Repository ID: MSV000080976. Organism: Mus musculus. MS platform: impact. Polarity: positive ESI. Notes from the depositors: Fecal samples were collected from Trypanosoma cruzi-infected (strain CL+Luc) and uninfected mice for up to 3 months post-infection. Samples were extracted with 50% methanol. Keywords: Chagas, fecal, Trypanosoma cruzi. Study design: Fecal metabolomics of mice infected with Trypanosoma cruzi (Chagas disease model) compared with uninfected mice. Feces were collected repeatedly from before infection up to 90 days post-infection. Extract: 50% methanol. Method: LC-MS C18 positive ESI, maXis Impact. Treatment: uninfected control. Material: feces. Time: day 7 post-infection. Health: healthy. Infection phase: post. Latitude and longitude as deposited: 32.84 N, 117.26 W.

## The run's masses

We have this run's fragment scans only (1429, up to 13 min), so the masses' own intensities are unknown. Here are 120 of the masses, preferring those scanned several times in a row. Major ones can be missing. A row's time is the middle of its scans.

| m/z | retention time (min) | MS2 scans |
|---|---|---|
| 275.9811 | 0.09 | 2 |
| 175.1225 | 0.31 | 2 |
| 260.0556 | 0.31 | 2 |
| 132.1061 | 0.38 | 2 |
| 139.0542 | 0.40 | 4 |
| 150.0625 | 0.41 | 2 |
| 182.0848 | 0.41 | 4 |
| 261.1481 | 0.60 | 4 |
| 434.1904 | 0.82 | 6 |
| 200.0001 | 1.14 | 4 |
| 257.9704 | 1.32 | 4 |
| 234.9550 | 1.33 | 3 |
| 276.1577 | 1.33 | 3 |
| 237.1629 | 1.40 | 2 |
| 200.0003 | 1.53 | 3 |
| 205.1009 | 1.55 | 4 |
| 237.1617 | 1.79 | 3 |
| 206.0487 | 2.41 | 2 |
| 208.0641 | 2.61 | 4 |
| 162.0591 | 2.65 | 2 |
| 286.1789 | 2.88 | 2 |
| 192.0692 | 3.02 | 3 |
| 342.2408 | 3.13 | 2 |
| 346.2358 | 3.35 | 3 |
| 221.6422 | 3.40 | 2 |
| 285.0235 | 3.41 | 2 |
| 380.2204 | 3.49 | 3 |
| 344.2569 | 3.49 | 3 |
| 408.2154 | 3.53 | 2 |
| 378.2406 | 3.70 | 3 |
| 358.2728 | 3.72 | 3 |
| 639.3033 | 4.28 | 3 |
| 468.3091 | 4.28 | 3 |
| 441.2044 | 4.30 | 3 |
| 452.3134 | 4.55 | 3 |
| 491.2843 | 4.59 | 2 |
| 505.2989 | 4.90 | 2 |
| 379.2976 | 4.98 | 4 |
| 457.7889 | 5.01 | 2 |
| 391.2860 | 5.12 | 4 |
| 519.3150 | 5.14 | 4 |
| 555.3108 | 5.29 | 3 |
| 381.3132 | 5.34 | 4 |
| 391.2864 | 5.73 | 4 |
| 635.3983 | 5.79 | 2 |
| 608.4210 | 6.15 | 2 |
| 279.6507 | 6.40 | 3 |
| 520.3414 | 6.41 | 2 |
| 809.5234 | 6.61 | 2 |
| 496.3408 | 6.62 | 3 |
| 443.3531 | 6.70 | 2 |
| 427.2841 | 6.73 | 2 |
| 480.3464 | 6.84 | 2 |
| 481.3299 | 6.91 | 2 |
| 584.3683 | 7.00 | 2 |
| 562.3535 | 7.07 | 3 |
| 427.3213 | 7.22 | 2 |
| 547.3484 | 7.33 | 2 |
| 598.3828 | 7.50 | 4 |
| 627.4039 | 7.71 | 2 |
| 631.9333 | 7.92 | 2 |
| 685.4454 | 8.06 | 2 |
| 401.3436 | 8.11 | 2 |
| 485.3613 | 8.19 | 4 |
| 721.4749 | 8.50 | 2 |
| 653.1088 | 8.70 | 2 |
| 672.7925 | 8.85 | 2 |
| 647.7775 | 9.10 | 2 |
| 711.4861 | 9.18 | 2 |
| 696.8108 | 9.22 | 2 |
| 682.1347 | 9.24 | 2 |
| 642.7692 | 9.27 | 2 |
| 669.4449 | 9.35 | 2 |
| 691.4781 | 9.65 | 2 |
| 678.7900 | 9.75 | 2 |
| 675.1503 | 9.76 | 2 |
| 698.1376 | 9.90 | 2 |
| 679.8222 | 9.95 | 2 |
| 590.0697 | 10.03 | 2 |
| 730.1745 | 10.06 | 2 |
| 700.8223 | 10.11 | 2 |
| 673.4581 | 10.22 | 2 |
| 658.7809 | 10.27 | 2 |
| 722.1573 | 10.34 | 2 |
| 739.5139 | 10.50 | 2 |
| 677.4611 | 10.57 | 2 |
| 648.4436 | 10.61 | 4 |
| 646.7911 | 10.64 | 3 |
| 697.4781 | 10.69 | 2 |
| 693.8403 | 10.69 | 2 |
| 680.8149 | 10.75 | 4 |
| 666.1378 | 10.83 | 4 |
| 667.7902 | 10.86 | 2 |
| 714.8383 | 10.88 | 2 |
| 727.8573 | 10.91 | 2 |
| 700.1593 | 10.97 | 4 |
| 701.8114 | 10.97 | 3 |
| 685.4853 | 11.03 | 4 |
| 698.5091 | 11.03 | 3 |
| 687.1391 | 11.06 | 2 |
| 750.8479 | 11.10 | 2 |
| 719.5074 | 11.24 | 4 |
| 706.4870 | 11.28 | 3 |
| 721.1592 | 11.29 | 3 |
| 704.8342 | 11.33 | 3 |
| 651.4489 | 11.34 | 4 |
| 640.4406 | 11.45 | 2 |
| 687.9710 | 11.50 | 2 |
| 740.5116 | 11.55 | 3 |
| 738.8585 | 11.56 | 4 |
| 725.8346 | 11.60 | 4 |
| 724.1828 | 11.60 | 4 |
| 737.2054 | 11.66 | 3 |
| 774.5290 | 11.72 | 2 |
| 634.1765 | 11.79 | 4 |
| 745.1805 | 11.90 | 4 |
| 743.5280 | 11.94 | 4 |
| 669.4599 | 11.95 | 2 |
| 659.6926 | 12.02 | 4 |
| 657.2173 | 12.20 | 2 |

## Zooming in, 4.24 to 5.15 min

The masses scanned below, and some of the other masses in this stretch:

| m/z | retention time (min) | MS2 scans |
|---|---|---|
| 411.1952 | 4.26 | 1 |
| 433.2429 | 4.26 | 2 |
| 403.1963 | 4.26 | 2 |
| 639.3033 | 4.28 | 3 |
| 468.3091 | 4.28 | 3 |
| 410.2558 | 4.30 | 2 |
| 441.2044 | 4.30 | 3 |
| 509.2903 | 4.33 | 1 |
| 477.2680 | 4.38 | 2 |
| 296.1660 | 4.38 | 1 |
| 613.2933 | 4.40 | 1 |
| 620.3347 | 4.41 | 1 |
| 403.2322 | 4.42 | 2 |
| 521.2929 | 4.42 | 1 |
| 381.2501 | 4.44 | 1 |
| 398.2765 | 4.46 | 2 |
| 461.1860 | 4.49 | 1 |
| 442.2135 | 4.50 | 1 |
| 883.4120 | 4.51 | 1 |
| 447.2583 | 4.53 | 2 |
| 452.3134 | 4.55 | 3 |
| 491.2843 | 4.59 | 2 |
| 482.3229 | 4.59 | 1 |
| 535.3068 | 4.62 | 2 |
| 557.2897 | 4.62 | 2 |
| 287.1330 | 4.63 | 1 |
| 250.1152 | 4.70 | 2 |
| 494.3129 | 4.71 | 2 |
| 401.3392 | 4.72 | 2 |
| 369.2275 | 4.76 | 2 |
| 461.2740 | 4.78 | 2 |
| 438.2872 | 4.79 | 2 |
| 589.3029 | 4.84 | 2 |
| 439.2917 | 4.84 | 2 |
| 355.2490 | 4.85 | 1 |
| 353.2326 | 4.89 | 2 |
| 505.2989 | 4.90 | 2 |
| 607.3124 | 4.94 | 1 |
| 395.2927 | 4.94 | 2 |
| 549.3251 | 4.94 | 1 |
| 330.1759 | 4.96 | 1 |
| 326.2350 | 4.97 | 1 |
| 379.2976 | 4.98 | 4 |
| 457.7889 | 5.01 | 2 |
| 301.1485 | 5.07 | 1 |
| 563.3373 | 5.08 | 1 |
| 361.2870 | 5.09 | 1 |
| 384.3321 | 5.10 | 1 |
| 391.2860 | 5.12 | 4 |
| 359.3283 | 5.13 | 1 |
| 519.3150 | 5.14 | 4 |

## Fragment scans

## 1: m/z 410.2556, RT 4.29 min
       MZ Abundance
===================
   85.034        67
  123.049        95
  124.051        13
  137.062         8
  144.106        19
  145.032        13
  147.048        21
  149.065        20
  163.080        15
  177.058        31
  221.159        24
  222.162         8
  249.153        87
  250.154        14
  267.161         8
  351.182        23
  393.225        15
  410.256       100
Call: Tentative composition C22H36NO6+. Much of the strong signal is not assigned to this ion.

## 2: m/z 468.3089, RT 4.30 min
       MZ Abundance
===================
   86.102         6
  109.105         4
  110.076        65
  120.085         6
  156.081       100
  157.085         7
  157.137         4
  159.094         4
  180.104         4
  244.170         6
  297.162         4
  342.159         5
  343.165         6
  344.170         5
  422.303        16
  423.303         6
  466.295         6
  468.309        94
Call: Ion C24H42N3O6+, likely [M+H]+ of C24H41N3O6; structure open. A better scan would help confirm this. (p = 0.74).
Peak assignments: 468.309 precursor | 422.303 C23H40N3O4+ (loss of CH2O2) | 244.170 C16H22NO+ | 180.104 C10H14NO2+ | 156.081 C11H10N+

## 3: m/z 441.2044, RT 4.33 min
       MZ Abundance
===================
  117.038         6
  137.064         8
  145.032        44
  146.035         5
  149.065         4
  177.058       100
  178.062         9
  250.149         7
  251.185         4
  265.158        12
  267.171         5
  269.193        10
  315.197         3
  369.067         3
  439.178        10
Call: Likely Diferuloyl putrescine, COc1cc(C=CC(=O)NCCCCNC(=O)C=Cc2ccc(O)c(OC)c2)ccc1O (C24H28N2O6, [M+H]+). (p = 0.80). Likely class: Cinnamic acids and derivatives.
Chance of each structure for C24H28N2O6 [M+H]+: Diferuloyl putrescine, COc1cc(C=CC(=O)NCCCCNC(=O)C=Cc2ccc(O)c(OC)c2)ccc1O 80% | not listed 20%
Peak assignments: 269.193 C19H25O+ (loss of C5H4N2O5) | 267.171 C14H23N2O3+ (loss of C10H6O3)

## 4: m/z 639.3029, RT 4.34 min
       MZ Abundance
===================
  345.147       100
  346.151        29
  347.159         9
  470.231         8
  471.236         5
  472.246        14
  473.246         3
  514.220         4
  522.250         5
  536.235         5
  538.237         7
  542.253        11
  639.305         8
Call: Tentative composition C33H43N4O9+. (p = 0.73). Likely class: Tetrapyrroles and derivatives. A better scan would help confirm this.
Peak assignments: 639.305 precursor | 542.253 C28H36N3O8+ (loss of C5H7NO) | 538.237 C32H32N3O5+ | 536.235 C30H34NO8+ (loss of C3H9N3O) | 472.246 C25H34N3O6+ (loss of C8H9NO3) | 471.236 C22H35N2O9+ (loss of C11H8N2) | 345.147 C18H21N2O5+

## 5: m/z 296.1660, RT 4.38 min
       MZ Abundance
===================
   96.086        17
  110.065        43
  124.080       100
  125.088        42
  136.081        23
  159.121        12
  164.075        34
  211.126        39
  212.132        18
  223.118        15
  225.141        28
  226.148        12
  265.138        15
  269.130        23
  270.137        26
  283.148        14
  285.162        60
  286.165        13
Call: Not annotated.

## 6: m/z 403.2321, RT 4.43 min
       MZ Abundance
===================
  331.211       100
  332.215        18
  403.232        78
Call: Ion C18H36NaO8+, likely [M+Na]+ of C18H36O8; structure open. (p = 0.85)

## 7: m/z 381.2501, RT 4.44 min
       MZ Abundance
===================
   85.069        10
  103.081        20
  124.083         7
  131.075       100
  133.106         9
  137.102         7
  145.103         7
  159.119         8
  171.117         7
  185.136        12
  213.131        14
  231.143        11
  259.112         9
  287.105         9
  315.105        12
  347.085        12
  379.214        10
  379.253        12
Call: Elutes with scan 6, and together they fit one molecule, C18H36O8, as [M+Na]+ there and [M+H]+ here. So this ion is probably C18H37O8+.

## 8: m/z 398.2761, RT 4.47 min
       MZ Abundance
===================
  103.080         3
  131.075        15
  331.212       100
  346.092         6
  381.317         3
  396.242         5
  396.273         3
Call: Comes out with scan 6, and the two masses fit one molecule, C18H36O8, as [M+Na]+ there and [M+NH4]+ here. So this ion is probably C18H40NO8+.
Peak assignments: 331.212 C17H31O6+

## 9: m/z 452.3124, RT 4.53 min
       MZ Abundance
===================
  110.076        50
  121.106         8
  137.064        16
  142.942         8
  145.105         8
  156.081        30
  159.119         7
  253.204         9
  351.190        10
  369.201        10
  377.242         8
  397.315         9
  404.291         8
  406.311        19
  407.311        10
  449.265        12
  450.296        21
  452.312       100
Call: Composition C24H42N3O5+; not identified further. A better scan would help confirm this.

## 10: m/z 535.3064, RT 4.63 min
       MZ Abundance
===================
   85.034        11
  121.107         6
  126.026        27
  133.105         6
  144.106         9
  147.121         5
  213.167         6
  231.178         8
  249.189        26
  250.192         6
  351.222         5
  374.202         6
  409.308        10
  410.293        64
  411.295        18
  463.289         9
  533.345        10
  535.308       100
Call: Tentative composition C25H47N2O8S+. (p = 0.64).
Chance of each structure for C25H46N2O8S [M+H]+: C[N+](C)(C)CC(CC(=O)[O-])OC(=O)CCCCCCCC=CCCCCCC(=O)NCCS(=O)(=O)O (in silico) 22% | not listed 78%
Peak assignments: 535.308 precursor | 463.289 C22H43N2O6S+ (loss of C3H4O2) | 409.308 C23H41N2O4+ (loss of C2H6O4S) | 374.202 C18H32NO5S+ (loss of C7H15NO3) | 213.167 C13H25S+ | 147.121 C8H19S+ | 133.105 C7H17S+

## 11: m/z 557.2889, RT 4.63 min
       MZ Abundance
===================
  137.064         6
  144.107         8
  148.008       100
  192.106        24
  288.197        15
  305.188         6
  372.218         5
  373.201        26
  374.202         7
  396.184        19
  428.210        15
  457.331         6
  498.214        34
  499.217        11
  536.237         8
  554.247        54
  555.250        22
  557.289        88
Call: Tentative composition C25H46N2NaO8S+. Another ion of the same compound would help confirm this. (p = 0.62).
Peak assignments: 557.289 precursor | 498.214 C22H37NNaO8S+ (loss of C3H9N) | 396.184 C18H31NNaO5S+ (loss of C7H15NO3) | 192.106 C8H18NO2S+ | 148.008 C4H6NO3S+ | 137.064 C5H13O2S+

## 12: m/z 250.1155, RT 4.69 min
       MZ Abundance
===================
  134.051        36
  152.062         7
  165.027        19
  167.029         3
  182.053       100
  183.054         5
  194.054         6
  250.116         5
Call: Tentative composition C11H16N5S+. A better scan would help confirm this. Much of the strong signal is not assigned to this ion.

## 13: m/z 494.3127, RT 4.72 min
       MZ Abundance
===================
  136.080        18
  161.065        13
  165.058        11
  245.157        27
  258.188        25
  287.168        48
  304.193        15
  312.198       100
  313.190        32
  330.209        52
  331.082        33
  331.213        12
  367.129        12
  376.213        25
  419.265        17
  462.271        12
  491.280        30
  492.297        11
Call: Tentative composition C27H44NO7+. The call may need more than this one scan. (p = 0.55).
Peak assignments: 376.213 C21H30NO5+ (loss of C6H14O2) | 330.209 C20H28NO3+ (loss of C7H16O4) | 304.193 C18H26NO3+ (loss of C9H18O4) | 287.168 C18H23O3+ | 258.188 C17H24NO+ | 245.157 C16H21O2+

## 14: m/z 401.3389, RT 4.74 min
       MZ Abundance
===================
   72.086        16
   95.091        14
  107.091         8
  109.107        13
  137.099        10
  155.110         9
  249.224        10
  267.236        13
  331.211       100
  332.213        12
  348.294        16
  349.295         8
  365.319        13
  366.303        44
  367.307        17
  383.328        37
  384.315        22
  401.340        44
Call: Ion C22H45N2O4+, likely [M+H]+ of C22H44N2O4; structure open. (p = 0.91).
Peak assignments: 401.340 precursor | 384.315 C22H42NO4+ (loss of NH3) | 383.328 C22H43N2O3+ (loss of H2O) | 366.303 C22H40NO3+ (loss of H2O + NH3) | 365.319 C22H41N2O2+ (loss of 2 H2O) | 348.294 C22H38NO2+ (loss of 2 H2O + NH3) | 267.236 C17H31O2+ (loss of C5H14N2O2)

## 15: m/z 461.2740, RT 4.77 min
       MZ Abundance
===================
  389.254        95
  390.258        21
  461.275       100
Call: Ion C21H42NaO9+, likely [M+Na]+ of C21H42O9; structure open. (p = 0.78).
Chance of each structure for C21H42O9 [M+Na]+: CC(O)COC(C)COC(C)COC(C)COC(C)COC(C)COCCC(=O)O 24% | CC(O)COC(C)COC(C)COC(C)COC(C)COC(C)COC(C)C(=O)O (in silico) 11% | not listed 65%

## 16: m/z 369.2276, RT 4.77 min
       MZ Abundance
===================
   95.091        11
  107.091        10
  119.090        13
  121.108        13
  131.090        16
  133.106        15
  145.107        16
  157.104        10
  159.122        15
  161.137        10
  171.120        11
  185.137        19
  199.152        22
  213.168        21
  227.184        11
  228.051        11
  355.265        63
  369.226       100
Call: Tentative composition C18H34NaO6+. Another ion of the same compound would help confirm this. Much of the strong signal is not assigned to this ion.

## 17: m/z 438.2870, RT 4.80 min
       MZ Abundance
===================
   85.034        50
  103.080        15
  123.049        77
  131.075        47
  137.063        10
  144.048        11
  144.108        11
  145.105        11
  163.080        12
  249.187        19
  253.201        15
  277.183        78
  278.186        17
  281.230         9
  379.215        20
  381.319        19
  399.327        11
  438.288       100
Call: Tentative composition C24H40NO6+. A better scan would help confirm this.

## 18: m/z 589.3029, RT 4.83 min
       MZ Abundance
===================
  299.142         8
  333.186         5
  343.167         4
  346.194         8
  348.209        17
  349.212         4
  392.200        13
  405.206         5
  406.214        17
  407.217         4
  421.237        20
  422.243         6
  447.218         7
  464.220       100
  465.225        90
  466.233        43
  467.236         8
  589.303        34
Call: Ion C33H41N4O6+, likely [M+H]+ of C33H40N4O6; structure open. (p = 0.87). Likely class: Tetrapyrroles and derivatives.
Chance of each structure for C33H40N4O6 [M+H]+: CC=C1C(=CC2=NC(=Cc3[nH]c(CC4NC(=O)C(CC)=C4C)c(C)c3CCC(=O)O)C(CCC(=O)O)=C2C)NC(=O)C1C (in silico) 13% | not listed 87%
Peak assignments: 589.303 precursor | 466.233 C26H32N3O5+ (loss of C7H9NO) | 464.220 C26H30N3O5+ (loss of C7H11NO) | 447.218 C28H31O5+ (loss of C5H10N4O) | 406.214 C24H28N3O3+ (loss of C9H13NO3) | 348.209 C22H26N3O+ | 346.194 C22H24N3O+ | 299.142 C17H19N2O3+

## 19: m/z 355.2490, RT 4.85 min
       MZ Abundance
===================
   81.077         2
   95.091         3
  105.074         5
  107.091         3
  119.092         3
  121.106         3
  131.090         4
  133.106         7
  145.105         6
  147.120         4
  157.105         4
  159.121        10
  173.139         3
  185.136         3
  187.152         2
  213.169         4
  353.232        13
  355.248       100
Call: Tentative composition C20H35O5+.

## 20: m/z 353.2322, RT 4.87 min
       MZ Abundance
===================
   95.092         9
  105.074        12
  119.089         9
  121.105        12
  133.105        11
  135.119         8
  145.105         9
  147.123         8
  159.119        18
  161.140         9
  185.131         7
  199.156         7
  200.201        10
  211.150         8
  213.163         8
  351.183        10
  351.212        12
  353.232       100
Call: Composition C20H33O5+; not identified further. A better scan would help confirm this.

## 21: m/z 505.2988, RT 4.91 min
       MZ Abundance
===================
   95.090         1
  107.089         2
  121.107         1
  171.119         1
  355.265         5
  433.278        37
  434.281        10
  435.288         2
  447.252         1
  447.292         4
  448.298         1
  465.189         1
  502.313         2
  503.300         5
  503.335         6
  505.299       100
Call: Formula candidates: C32H41O5+ 0.27.

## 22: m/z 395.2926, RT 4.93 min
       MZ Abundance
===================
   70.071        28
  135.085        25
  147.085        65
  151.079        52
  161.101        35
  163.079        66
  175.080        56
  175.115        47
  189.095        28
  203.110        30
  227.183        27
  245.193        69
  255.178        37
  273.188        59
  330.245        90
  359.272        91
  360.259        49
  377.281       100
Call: Neutral losses: H2O to 377.281, 2 H2O to 359.272.

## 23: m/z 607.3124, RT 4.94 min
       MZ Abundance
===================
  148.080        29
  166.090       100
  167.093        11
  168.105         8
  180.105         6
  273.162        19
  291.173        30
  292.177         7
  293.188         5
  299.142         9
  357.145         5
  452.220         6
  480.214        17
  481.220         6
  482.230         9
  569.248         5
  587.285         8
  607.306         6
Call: Tentative composition C33H43N4O7+. Much of the strong signal is not assigned to this ion.

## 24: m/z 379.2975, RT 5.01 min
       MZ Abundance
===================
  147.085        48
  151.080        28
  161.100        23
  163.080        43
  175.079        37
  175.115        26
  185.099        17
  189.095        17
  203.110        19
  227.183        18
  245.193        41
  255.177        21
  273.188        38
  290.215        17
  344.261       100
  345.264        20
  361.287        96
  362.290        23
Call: Tentative composition C22H39N2O3+. A better scan would help confirm this. Much of the strong signal is not assigned to this ion.

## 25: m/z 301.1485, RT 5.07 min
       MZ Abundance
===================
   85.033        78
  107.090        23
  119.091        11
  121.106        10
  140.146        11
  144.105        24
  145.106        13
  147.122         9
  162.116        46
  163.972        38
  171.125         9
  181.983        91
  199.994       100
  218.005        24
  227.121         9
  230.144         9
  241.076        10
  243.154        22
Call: Unknown.

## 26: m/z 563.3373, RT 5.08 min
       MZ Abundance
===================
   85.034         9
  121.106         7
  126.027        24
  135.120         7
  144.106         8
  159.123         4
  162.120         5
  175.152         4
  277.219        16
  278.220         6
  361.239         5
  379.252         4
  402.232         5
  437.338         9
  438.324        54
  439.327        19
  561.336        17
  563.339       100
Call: Tentative composition C27H51N2O8S+. (p = 0.72).
Chance of each structure for C27H50N2O8S [M+H]+: C[N+](C)(C)CC(CC(=O)[O-])OC(=O)CCCCCCCC=CCCCCCCCC(=O)NCCS(=O)(=O)O (in silico) 18% | not listed 82%
Peak assignments: 563.339 precursor | 437.338 C25H45N2O4+ (loss of C2H6O4S) | 402.232 C20H36NO5S+ (loss of C7H15NO3) | 361.239 C17H33N2O6+

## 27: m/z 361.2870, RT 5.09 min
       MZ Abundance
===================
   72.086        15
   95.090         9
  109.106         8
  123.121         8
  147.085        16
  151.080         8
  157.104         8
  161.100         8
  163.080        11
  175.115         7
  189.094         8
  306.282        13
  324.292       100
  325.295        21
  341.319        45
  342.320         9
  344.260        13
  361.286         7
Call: Composition C22H37N2O2+; not identified further. A better scan would help confirm this. Much of the strong signal is not assigned to this ion.

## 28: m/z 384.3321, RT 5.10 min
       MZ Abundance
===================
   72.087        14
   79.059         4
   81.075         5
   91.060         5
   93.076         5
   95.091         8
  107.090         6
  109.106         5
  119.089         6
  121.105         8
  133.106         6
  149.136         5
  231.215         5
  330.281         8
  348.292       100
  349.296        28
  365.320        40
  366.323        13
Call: Ion C22H43N2O3+, likely [M+H]+ of C22H42N2O3; structure open. What was isolated is the M+1 isotope of that ion. (p = 0.70)

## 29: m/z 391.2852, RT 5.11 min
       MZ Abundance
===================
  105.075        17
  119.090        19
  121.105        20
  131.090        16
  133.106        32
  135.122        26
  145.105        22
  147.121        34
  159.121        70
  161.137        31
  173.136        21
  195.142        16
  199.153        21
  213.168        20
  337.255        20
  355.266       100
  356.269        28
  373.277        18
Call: Composition C24H39O4+; not identified further. A better scan would help confirm this. Much of the strong signal is not assigned to this ion.

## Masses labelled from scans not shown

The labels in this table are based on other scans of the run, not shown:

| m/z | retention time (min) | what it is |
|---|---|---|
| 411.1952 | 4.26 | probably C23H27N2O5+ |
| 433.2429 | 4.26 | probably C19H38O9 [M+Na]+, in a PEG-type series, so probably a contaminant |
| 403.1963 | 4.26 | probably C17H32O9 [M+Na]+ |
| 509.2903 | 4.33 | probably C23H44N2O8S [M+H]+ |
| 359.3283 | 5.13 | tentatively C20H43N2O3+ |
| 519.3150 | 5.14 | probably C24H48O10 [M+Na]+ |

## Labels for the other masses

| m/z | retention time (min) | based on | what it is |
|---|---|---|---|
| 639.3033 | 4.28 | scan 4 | tentatively C33H43N4O9+ |
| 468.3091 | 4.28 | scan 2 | probably C24H41N3O6 [M+H]+ |
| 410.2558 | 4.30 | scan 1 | tentatively C22H36NO6+ (the spectrum may be mixed) |
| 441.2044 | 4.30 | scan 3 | likely Diferuloyl putrescine, C24H28N2O6 [M+H]+ |
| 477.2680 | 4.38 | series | likely an ethoxylated polymer, one of a series with steps of C2H4O |
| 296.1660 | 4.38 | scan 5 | no label |
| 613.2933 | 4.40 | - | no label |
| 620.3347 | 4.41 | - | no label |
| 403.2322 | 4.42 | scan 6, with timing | probably [M+Na]+ of the molecule that gives 398.2765 (C18H36O8) |
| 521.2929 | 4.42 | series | likely an ethoxylated polymer, one of a series with steps of C2H4O |
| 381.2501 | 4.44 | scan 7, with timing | probably [M+H]+ of the molecule that gives 398.2765 (C18H36O8) |
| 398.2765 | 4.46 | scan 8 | probably C18H36O8 [M+NH4]+ |
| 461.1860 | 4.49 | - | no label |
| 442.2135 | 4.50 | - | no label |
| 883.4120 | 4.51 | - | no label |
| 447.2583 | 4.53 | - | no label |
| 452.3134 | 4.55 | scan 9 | probably C24H42N3O5+ |
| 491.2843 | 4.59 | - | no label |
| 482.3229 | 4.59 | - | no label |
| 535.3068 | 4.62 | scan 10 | tentatively C25H47N2O8S+ |
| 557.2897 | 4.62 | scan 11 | tentatively C25H46N2NaO8S+ |
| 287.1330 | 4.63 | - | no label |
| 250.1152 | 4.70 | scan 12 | tentatively C11H16N5S+ (the spectrum may be mixed) |
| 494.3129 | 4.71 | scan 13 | tentatively C27H44NO7+ |
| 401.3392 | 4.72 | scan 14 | probably C22H44N2O4 [M+H]+ |
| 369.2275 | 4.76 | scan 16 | tentatively C18H34NaO6+ (the spectrum may be mixed) |
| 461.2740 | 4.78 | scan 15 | probably C21H42O9 [M+Na]+ |
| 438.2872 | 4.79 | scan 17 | tentatively C24H40NO6+ |
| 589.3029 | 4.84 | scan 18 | probably C33H40N4O6 [M+H]+ |
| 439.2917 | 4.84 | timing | probably [M+H]+ of the molecule that gives 461.2740 (C21H42O9) |
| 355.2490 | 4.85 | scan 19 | tentatively C20H35O5+ |
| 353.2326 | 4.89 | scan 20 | probably C20H33O5+ |
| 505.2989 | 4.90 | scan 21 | no label |
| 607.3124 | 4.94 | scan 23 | tentatively C33H43N4O7+ (the spectrum may be mixed) |
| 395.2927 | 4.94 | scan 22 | no label |
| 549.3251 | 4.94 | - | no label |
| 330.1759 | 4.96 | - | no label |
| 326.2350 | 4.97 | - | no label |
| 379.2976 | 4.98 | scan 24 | tentatively C22H39N2O3+ (the spectrum may be mixed) |
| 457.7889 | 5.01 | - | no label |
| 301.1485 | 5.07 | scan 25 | no label |
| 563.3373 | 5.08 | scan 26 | tentatively C27H51N2O8S+ |
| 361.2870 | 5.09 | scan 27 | probably C22H37N2O2+ (the spectrum may be mixed) |
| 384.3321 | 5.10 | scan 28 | perhaps an isotope peak of C22H43N2O3+ |
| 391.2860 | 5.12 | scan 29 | probably C24H39O4+ (the spectrum may be mixed) |

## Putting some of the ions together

- At 4.46 min, 3 masses probably come from one molecule, C18H36O8: 398.2765 [M+NH4]+, 381.2501 [M+H]+ and 403.2322 [M+Na]+.
- At 4.78 min, 2 masses probably come from one molecule, C21H42O9: 461.2740 [M+Na]+ and 439.2917 [M+H]+.